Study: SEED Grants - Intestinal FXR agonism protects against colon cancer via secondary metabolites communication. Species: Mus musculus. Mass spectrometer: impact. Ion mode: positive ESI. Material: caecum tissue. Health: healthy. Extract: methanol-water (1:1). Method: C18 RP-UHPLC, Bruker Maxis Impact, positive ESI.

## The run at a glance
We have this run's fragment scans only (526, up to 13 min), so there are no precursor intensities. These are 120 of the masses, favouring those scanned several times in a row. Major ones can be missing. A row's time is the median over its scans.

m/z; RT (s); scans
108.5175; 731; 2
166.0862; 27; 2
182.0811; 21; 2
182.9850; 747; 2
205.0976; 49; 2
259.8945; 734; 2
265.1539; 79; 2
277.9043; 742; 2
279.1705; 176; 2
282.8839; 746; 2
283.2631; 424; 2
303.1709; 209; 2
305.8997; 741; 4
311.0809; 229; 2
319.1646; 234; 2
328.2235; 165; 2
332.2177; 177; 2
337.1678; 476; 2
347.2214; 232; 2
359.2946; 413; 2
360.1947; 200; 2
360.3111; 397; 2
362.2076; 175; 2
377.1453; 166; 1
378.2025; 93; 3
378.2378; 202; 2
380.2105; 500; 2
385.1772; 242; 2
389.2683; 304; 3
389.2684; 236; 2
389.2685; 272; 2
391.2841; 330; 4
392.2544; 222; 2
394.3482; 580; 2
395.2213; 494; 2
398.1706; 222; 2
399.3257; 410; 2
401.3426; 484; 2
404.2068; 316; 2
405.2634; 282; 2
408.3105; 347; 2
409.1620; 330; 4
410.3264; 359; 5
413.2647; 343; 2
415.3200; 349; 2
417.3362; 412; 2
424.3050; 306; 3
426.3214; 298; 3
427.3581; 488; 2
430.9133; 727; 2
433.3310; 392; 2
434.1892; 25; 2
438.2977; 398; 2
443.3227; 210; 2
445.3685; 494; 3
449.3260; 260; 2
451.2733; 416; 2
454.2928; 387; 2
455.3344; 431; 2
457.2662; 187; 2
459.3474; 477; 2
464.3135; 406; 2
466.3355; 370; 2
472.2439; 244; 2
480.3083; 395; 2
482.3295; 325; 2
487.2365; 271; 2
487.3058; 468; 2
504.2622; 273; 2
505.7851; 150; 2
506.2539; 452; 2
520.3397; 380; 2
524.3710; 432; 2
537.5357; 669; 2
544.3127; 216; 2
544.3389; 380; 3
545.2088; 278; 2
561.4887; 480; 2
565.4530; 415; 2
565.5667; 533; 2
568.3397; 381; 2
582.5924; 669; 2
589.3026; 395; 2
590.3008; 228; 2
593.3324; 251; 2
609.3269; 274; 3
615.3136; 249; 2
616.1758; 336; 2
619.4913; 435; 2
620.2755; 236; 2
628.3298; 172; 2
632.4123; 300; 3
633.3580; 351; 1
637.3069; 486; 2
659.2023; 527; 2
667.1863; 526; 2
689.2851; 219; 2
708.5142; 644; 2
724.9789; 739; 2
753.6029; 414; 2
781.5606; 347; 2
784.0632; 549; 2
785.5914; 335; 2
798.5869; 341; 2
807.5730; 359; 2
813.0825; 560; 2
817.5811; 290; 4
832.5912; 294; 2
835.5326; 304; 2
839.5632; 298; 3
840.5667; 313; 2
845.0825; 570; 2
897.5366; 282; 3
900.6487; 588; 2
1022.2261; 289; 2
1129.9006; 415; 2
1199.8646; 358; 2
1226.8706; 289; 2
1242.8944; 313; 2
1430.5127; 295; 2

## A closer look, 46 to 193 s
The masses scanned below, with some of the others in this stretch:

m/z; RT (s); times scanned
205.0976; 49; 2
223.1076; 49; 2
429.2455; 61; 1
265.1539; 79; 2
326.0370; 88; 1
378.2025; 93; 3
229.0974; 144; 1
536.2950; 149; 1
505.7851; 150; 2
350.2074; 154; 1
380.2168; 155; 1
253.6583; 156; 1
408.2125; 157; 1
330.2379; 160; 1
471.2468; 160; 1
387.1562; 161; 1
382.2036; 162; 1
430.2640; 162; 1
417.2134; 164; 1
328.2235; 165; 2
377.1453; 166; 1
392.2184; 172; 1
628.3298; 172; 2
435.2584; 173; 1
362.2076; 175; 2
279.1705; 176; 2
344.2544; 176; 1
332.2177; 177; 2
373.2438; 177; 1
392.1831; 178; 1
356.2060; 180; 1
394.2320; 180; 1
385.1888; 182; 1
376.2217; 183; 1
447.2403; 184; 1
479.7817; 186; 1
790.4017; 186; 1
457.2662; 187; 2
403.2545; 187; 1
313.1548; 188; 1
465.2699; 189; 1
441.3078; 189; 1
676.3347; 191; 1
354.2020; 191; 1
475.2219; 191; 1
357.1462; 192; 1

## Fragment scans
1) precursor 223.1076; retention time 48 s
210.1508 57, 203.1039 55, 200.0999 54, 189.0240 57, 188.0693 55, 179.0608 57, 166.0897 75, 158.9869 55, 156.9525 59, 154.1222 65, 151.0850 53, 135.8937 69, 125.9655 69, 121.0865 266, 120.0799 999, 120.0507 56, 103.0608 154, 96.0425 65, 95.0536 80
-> C11H15N2O3+; most likely C11H14N2O3 as [M+H]+. No structure assigned. Likely class: Carboxylic acids and derivatives.
Assigned peaks: 120.0799: C8H10N+ (loss of C3H5NO3)
Possible structures for C11H14N2O3 [M+H]+ (probability): Glycyl-phenylalanine, NCC(=O)NC(Cc1ccccc1)C(=O)O (34%) | not listed (66%)

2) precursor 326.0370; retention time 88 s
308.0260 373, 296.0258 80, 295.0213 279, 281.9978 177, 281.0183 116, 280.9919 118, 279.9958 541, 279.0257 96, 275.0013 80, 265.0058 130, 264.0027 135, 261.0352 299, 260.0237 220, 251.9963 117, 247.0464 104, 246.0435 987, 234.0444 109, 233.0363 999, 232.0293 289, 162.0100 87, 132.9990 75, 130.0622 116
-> Likely Urothion, CSc1c(C(O)CO)sc2nc3nc(N)[nH]c(=O)c3nc12 (C11H11N5O3S2, [M+H]+). Likely class: Pteridines and derivatives.
Assigned peaks: 232.0293: C9H6N5OS+ (loss of C2H6O2S) | 233.0363: C9H7N5OS+• | 234.0444: C9H8N5OS+ (loss of C2H4O2S) | 246.0435: C10H8N5OS+ (loss of CH4O2S) | 260.0237: C10H6N5O2S+ | 279.9958: C9H6N5O2S2+ (loss of C2H6O) | 280.9919: C10H7N3O3S2+• | 308.0260: C11H10N5O2S2+ (loss of H2O)
Possible structures for C11H11N5O3S2 [M+H]+ (probability): Urothion, CSc1c(C(O)CO)sc2nc3nc(N)[nH]c(=O)c3nc12 (74%) | not listed (26%)

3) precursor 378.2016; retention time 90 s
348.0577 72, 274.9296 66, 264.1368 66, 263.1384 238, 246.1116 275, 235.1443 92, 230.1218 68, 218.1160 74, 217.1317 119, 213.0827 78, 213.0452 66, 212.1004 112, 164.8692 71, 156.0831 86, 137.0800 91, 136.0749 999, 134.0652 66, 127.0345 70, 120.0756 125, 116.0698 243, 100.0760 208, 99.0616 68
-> Tentative composition C19H28N3O5+.
Assigned peaks: 100.0760: C5H10NO+ | 116.0698: C5H10NO2+ | 120.0756: C3H10N3O2+ | 136.0749: C8H10NO+ | 235.1443: C13H19N2O2+ (loss of C6H9NO3) | 246.1116: C14H16NO3+ (loss of C5H12N2O2) | 263.1384: C14H19N2O3+ (loss of C5H9NO2)
Possible structures for C19H27N3O5 [M+H]+ (probability): Tyr-Val-Pro, CC(C)C(NC(=O)C(N)Cc1ccc(O)cc1)C(=O)N1CCCC1C(=O)O (34%) | Val-Tyr-Pro, CC(C)C(N)C(=O)NC(Cc1ccc(O)cc1)C(=O)N1CCCC1C(=O)O (11%) | not listed (55%)

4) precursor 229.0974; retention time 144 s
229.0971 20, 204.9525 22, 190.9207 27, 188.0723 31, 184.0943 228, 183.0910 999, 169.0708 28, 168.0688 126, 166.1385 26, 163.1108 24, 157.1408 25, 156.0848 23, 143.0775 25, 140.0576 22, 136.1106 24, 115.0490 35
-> Tentative composition C13H13N2O2+. Possibly formed in the source.
Assigned peaks: 168.0688: C11H8N2+• | 183.0910: C12H11N2+ (loss of CH2O2) | 229.0971: C13H13N2O2+ precursor

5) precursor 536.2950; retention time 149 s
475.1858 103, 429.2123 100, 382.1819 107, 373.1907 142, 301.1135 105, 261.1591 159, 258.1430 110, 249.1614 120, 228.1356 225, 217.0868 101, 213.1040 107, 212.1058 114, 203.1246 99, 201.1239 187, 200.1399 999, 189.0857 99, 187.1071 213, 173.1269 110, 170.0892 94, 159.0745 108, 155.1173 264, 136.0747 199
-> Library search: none. Formula: undetermined. Fragments with one fitting formula: 155.1173 C8H15N2O+.

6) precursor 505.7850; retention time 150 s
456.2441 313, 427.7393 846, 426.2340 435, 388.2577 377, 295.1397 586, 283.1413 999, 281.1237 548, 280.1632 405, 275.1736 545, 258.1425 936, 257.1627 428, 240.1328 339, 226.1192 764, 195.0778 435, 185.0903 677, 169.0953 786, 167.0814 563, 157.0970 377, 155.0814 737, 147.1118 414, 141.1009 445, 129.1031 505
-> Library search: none. Formula: undetermined. Fragments with one fitting formula: 167.0814 C8H11N2O2+, 157.0970 C7H13N2O2+, 155.0814 C7H11N2O2+.

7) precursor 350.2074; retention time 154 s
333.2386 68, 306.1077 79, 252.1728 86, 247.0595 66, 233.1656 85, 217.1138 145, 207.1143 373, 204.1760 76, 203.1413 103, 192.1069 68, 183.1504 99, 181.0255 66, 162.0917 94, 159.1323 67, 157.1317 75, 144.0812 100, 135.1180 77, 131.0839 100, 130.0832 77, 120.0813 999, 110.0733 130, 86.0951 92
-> Tentative composition C18H28N3O4+.
Assigned peaks: 120.0813: C8H10N+ | 144.0812: C10H10N+ | 162.0917: C10H12NO+ (loss of C8H16N2O3) | 203.1413: C12H17N3+•

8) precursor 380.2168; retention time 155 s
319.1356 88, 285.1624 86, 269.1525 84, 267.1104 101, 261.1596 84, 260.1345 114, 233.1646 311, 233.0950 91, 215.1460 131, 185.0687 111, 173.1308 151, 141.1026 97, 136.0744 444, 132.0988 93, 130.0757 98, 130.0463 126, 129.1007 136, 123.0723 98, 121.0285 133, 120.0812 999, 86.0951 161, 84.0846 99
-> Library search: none. Formula: undetermined.

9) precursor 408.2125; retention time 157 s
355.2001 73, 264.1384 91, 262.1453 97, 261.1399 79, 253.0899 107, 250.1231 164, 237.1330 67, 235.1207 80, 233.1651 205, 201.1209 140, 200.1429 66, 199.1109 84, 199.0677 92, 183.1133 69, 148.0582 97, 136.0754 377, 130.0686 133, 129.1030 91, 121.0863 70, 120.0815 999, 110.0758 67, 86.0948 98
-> C20H30N3O6+; most likely C20H29N3O6 as [M+H]+. No structure assigned.
Assigned peaks: 120.0815: C8H10N+ | 129.1030: C6H13N2O+ | 136.0754: C8H10NO+ | 183.1133: C9H15N2O2+ | 199.1109: C14H15O+ | 200.1429: C14H18N+ | 233.1651: C14H21N2O+ (loss of C6H9NO5) | 237.1330: C10H21O6+ (loss of C10H9N3) | 250.1231: C17H16NO+ | 264.1384: C18H18NO+
Possible structures for C20H29N3O6 [M+H]+ (probability): Phe-Glu-Ile, CCC(C)C(NC(=O)C(CCC(=O)O)NC(=O)C(N)Cc1ccccc1)C(=O)O (8%) | Phe-Leu-Glu, CC(C)CC(NC(=O)C(N)Cc1ccccc1)C(=O)NC(CCC(=O)O)C(=O)O (5%) | Phe-Ile-Glu, CCC(C)C(NC(=O)C(N)Cc1ccccc1)C(=O)NC(CCC(=O)O)C(=O)O (5%) | Phe-Glu-Leu, CC(C)CC(NC(=O)C(CCC(=O)O)NC(=O)C(N)Cc1ccccc1)C(=O)O (3%) | not listed (79%)

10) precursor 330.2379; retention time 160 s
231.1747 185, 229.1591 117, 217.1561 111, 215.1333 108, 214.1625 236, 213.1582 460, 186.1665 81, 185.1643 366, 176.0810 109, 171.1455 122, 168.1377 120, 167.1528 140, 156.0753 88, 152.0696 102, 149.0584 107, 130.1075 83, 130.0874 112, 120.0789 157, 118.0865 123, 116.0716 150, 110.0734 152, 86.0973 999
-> Tentative composition C16H32N3O4+. This scan alone may not settle the call.
Assigned peaks: 86.0973: C5H12N+ | 118.0865: C5H12NO2+ | 149.0584: C7H7N3O+• | 152.0696: C8H10NO2+ | 168.1377: C10H18NO+ (loss of C6H14N2O3) | 176.0810: C9H10N3O+ | 185.1643: C10H21N2O+ (loss of C6H11NO3) | 217.1561: C13H19N3+•
Possible structures for C16H31N3O4 [M+H]+ (probability): Val-Val-Ile, CCC(C)C(NC(=O)C(NC(=O)C(N)C(C)C)C(C)C)C(=O)O (18%) | not listed (82%)

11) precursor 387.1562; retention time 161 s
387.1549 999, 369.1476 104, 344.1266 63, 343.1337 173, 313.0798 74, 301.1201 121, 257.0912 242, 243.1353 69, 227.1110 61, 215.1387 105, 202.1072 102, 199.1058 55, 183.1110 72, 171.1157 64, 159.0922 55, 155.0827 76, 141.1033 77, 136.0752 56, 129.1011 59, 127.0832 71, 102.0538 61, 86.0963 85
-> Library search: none. Formula: undetermined. Fragments with one fitting formula: 136.0752 C8H10NO+, 86.0963 C5H12N+. Often a marker: 136.0752 (tyrosine immonium), 86.0963 (leucine or isoleucine immonium); isomers are possible.

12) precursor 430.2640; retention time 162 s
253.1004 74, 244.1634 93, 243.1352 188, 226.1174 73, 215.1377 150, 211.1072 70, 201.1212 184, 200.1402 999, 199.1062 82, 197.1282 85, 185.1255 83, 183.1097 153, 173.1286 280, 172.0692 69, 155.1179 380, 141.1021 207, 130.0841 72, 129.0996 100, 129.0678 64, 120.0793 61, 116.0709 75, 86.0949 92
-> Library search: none. Formula: undetermined. Fragments with one fitting formula: 173.1286 C8H17N2O2+, 155.1179 C8H15N2O+, 141.1021 C7H13N2O+, 116.0709 C5H10NO2+.

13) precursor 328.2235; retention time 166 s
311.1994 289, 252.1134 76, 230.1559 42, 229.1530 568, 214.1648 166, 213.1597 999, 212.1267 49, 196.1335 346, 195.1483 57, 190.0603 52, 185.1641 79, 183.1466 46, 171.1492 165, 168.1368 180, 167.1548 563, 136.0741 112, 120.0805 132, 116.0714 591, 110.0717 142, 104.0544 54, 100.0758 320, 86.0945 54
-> C16H30N3O4+; most likely C16H29N3O4 as [M+H]+. No structure assigned. Likely class: Carboxylic acids and derivatives.
Assigned peaks: 100.0758: C5H10NO+ | 110.0717: C5H8N3+ | 116.0714: C5H10NO2+ | 120.0805: C8H10N+ | 167.1548: C10H19N2+ (loss of C6H11NO4) | 171.1492: C9H19N2O+ (loss of C7H11NO3) | 185.1641: C10H21N2O+ (loss of C6H9NO3) | 195.1483: C11H19N2O+ (loss of C5H11NO3) | 196.1335: C11H18NO2+ (loss of C5H12N2O2) | 213.1597: C11H21N2O2+ (loss of C5H9NO2)
Possible structures for C16H29N3O4 [M+H]+ (probability): Val-Leu-Pro, CC(C)CC(NC(=O)C(N)C(C)C)C(=O)N1CCCC1C(=O)O (6%) | Val-Ile-Pro, CCC(C)C(NC(=O)C(N)C(C)C)C(=O)N1CCCC1C(=O)O (4%) | not listed (90%)

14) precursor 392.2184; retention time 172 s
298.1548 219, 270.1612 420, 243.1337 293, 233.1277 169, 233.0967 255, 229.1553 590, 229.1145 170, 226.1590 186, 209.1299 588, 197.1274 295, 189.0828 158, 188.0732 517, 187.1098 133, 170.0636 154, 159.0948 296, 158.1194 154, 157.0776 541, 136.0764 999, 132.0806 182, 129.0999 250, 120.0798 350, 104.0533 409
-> C20H30N3O5+; most likely C20H29N3O5 as [M+H]+. No structure assigned. This scan alone may not settle the call.
Assigned peaks: 120.0798: C8H10N+ | 132.0806: C9H10N+ | 136.0764: C8H10NO+ | 187.1098: C11H13N3+• | 197.1274: C10H17N2O2+ (loss of C10H13NO3) | 226.1590: C16H20N+ (loss of C4H10N2O5) | 229.1553: C11H21N2O3+ (loss of C9H9NO2) | 233.0967: C17H13O+ | 233.1277: C13H17N2O2+ (loss of C7H13NO3) | 243.1337: C11H19N2O4+ (loss of C9H11NO) | 270.1612: C18H22O2+• | 298.1548: C17H20N3O2+
Possible structures for C20H29N3O5 [M+H]+ (probability): Tyr-Pro-Ile, CCC(C)C(NC(=O)C1CCCN1C(=O)C(N)Cc1ccc(O)cc1)C(=O)O (19%) | Tyr-Pro-Leu, CC(C)CC(NC(=O)C1CCCN1C(=O)C(N)Cc1ccc(O)cc1)C(=O)O (8%) | Tyr-Leu-Pro, CC(C)CC(NC(=O)C(N)Cc1ccc(O)cc1)C(=O)N1CCCC1C(=O)O (3%) | not listed (70%)

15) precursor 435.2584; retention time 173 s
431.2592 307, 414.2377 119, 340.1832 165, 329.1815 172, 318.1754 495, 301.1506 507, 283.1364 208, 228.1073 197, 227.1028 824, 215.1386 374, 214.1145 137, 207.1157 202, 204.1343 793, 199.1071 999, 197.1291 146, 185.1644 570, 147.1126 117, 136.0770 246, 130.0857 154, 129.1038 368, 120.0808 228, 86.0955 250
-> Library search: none. Formula: undetermined. Fragments with one fitting formula: 147.1126 C6H15N2O2+, 130.0857 C6H12NO2+, 120.0808 C8H10N+. Often a marker: 120.0808 (phenylalanine immonium); isomers are possible.

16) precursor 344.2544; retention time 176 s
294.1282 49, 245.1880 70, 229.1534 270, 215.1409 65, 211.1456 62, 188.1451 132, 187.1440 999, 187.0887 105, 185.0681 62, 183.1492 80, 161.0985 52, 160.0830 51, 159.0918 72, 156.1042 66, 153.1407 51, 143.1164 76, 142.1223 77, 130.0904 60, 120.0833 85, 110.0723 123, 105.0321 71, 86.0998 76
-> C17H34N3O4+; most likely C17H33N3O4 as [M+H]+. No structure assigned. This scan alone may not settle the call.
Assigned peaks: 142.1223: C8H16NO+ | 159.0918: C10H11N2+ | 183.1492: C10H19N2O+ (loss of C7H15NO3) | 187.1440: C9H19N2O2+ (loss of C8H15NO2) | 229.1534: C11H21N2O3+ (loss of C6H13NO)
Possible structures for C17H33N3O4 [M+H]+ (probability): Val-Ile-Ile, CCC(C)C(NC(=O)C(NC(=O)C(N)C(C)C)C(C)CC)C(=O)O (19%) | Val-Ile-Leu, CCC(C)C(NC(=O)C(N)C(C)C)C(=O)NC(CC(C)C)C(=O)O (5%) | Leu-Val-Ile, CCC(C)C(NC(=O)C(NC(=O)C(N)CC(C)C)C(C)C)C(=O)O (5%) | Ile-Val-Leu, CCC(C)C(N)C(=O)NC(C(=O)NC(CC(C)C)C(=O)O)C(C)C (3%) | not listed (68%)

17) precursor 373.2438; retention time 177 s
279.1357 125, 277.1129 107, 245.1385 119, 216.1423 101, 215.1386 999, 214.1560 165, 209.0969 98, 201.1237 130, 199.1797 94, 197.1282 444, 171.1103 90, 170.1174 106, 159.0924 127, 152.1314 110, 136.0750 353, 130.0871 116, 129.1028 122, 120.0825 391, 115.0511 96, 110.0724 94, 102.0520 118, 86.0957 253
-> C17H33N4O5+; most likely C17H32N4O5 as [M+H]+. No structure assigned. This scan alone may not settle the call.
Assigned peaks: 86.0957: C5H12N+ | 129.1028: C6H13N2O+ | 136.0750: C8H10NO+ | 159.0924: C10H11N2+ | 170.1174: C9H16NO2+ | 197.1282: C10H17N2O2+ (loss of C7H16N2O3) | 199.1797: C11H23N2O+ (loss of C6H10N2O4) | 201.1237: C9H17N2O3+ (loss of C8H16N2O2) | 215.1386: C10H19N2O3+ (loss of C7H14N2O2) | 245.1385: C12H21O5+ (loss of C5H12N4)

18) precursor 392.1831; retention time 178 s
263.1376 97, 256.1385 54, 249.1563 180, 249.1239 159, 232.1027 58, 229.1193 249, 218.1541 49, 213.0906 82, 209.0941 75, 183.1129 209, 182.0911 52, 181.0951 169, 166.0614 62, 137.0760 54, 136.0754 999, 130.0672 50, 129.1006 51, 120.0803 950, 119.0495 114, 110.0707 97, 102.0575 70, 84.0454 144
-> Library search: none. Formula: undetermined. Fragments with one fitting formula: 136.0754 C8H10NO+, 120.0803 C8H10N+, 110.0707 C5H8N3+. Often a marker: 136.0754 (tyrosine immonium), 120.0803 (phenylalanine immonium); isomers are possible.

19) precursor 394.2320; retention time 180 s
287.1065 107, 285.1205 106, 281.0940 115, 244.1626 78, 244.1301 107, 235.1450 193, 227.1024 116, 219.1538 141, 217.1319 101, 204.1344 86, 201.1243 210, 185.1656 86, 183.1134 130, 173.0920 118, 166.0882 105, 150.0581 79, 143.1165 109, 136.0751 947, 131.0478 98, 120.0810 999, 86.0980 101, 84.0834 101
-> Tentative composition C20H32N3O5+. This scan alone may not settle the call.
Assigned peaks: 120.0810: C8H10N+ | 136.0751: C8H10NO+ | 173.0920: C7H13N2O3+ | 183.1134: C9H15N2O2+ | 185.1656: C10H21N2O+ | 204.1344: C8H18N3O3+ (loss of C12H14O2) | 227.1024: C10H15N2O4+ (loss of C10H17NO)

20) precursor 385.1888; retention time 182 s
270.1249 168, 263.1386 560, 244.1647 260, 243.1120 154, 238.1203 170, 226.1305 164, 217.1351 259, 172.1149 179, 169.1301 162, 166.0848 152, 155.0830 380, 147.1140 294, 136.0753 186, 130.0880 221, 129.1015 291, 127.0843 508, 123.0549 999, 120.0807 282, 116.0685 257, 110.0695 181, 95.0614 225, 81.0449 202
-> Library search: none. Formula: undetermined. Fragments with one fitting formula: 136.0753 C8H10NO+, 123.0549 C6H7N2O+, 120.0807 C8H10N+, 81.0449 C4H5N2+. Often a marker: 136.0753 (tyrosine immonium), 120.0807 (phenylalanine immonium); isomers are possible.

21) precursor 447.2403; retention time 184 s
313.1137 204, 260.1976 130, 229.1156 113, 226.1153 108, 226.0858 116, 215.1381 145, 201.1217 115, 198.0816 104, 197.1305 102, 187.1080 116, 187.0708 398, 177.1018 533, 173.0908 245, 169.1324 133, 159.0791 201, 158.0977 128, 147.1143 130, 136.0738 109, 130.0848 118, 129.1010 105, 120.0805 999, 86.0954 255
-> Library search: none. Formula: undetermined. Fragments with one fitting formula: 120.0805 C8H10N+. Often a marker: 120.0805 (phenylalanine immonium); isomers are possible.

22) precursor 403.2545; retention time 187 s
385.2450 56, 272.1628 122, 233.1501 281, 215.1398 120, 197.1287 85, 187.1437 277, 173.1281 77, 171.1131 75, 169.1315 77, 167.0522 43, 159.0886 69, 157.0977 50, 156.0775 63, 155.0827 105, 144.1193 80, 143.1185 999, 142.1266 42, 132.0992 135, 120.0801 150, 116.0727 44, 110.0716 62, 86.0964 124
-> C18H35N4O6+; most likely C18H34N4O6 as [M+H]+. No structure assigned.
Assigned peaks: 86.0964: C5H12N+ | 110.0716: C5H8N3+ | 120.0801: C8H10N+ | 143.1185: C7H15N2O+ | 157.0977: C7H13N2O2+ | 171.1131: C8H15N2O2+ | 173.1281: C8H17N2O2+ | 187.1437: C9H19N2O2+ | 197.1287: C10H17N2O2+ | 233.1501: C10H21N2O4+ (loss of C8H14N2O2) | 272.1628: C15H20N4O+• | 385.2450: C18H33N4O5+ (loss of H2O)
Possible structures for C18H34N4O6 [M+H]+ (probability): CC(C)CC(NC(=O)C(NC(=O)C(CC(C)C)NC(=O)CN)C(C)O)C(=O)O (in silico) (7%) | CCC(C)C(NC(=O)CN)C(=O)NC(C(=O)NC(CC(C)C)C(=O)O)C(C)O (in silico) (3%) | CCC(C)C(NC(=O)C(NC(=O)C(CC(C)C)NC(=O)CN)C(C)O)C(=O)O (in silico) (3%) | not listed (87%)

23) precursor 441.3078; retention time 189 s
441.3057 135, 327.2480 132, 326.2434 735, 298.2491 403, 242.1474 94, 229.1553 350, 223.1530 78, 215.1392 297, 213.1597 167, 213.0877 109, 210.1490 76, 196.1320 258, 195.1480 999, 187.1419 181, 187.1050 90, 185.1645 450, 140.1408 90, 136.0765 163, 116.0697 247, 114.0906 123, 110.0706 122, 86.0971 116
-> Tentative composition C22H41N4O5+.
Assigned peaks: 86.0971: C5H12N+ | 110.0706: C5H8N3+ | 114.0906: C6H12NO+ | 116.0697: C5H10NO2+ | 136.0765: C8H10NO+ | 185.1645: C10H21N2O+ | 195.1480: C11H19N2O+ | 210.1490: C12H20NO2+ | 213.0877: C9H13N2O4+ | 213.1597: C11H21N2O2+ | 215.1392: C10H19N2O3+ | 223.1530: C10H23O5+ | 229.1553: C11H21N2O3+ | 298.2491: C16H32N3O2+ (loss of C6H9NO3) | 326.2434: C17H32N3O3+ (loss of C5H9NO2) | 441.3057: C22H41N4O5+ precursor

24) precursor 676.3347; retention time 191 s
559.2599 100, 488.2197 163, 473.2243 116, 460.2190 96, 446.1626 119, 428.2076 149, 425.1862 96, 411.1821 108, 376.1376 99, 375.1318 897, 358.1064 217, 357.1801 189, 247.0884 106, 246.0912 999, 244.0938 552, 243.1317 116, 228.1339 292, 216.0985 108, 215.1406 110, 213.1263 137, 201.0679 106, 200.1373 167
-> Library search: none. Formula: undetermined.

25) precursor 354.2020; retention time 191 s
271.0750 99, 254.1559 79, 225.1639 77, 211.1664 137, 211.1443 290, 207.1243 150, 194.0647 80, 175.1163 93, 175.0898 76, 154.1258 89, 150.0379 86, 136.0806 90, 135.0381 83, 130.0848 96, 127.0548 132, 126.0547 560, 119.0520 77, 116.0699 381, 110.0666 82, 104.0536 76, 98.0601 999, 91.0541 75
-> C17H28N3O5+; most likely C17H27N3O5 as [M+H]+. No structure assigned.
Assigned peaks: 91.0541: C7H7+ | 98.0601: C5H8NO+ | 116.0699: C5H10NO2+ | 126.0547: C6H8NO2+ | 127.0548: C10H7+ | 207.1243: C12H17NO2+• | 211.1443: C11H19N2O2+ (loss of C6H9NO3)

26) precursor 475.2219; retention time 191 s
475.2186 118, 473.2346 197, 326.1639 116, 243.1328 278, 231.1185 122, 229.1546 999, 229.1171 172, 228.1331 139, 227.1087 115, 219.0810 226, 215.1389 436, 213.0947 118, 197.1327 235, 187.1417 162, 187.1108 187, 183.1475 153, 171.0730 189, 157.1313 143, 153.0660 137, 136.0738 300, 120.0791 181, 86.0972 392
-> C20H35N4O7S+; most likely C20H34N4O7S as [M+H]+. No structure assigned. This scan alone may not settle the call.
Assigned peaks: 86.0972: C5H12N+ | 153.0660: C7H9N2O2+ | 187.1108: C13H15O+ | 197.1327: C15H17+ | 213.0947: C11H17O2S+ | 215.1389: C10H19N2O3+ | 219.0810: C16H11O+ | 227.1087: C10H17N3OS+• | 228.1331: C10H18N3O3+ | 229.1171: C10H17N2O4+ | 229.1546: C11H21N2O3+ | 243.1328: C11H19N2O4+ | 475.2186: C20H35N4O7S+ precursor
Possible structures for C20H34N4O7S [M+H]+ (probability): CCC(C)C(NC(=O)C1CCCN1C(=O)C(CCSC)NC(=O)C(N)CC(=O)O)C(=O)O (in silico) (10%) | CSCCC(NC(=O)C(N)CC(=O)O)C(=O)N1CCCC1C(=O)NC(CC(C)C)C(=O)O (in silico) (3%) | not listed (87%)

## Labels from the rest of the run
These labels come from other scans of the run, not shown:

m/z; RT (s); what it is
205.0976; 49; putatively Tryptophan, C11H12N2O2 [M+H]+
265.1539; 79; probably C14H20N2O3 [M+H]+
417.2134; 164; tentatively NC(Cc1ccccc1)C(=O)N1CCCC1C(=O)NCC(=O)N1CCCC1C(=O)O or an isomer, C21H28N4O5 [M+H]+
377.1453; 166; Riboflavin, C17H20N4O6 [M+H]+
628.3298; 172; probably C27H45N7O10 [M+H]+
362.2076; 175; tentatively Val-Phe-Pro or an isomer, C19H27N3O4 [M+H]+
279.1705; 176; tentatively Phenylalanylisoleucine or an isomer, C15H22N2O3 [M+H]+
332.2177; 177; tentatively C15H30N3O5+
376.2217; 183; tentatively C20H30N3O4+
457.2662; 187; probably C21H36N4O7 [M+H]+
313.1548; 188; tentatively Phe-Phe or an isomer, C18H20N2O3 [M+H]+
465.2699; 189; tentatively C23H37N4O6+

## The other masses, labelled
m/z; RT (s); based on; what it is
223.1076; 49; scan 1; probably C11H14N2O3 [M+H]+
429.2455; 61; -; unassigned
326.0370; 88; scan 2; likely Urothion, C11H11N5O3S2 [M+H]+
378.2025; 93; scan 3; tentatively C19H28N3O5+
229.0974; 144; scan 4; tentatively C13H13N2O2+
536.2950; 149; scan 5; unassigned
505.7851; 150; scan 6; unassigned
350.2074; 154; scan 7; tentatively C18H28N3O4+
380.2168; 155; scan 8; unassigned
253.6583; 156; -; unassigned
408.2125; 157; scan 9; probably C20H29N3O6 [M+H]+
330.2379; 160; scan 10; tentatively C16H32N3O4+
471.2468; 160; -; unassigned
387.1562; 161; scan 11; unassigned
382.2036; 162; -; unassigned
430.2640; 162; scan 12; unassigned
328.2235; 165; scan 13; probably C16H29N3O4 [M+H]+
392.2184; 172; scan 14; probably C20H29N3O5 [M+H]+
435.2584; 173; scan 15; unassigned
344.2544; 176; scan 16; probably C17H33N3O4 [M+H]+
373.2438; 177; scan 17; probably C17H32N4O5 [M+H]+
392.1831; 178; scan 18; unassigned
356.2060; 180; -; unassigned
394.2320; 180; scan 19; tentatively C20H32N3O5+
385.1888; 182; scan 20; unassigned
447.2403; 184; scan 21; unassigned
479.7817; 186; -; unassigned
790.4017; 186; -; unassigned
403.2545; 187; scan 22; probably C18H34N4O6 [M+H]+
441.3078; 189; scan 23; tentatively C22H41N4O5+
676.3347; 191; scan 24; unassigned
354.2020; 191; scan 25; probably C17H27N3O5 [M+H]+
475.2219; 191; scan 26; probably C20H34N4O7S [M+H]+
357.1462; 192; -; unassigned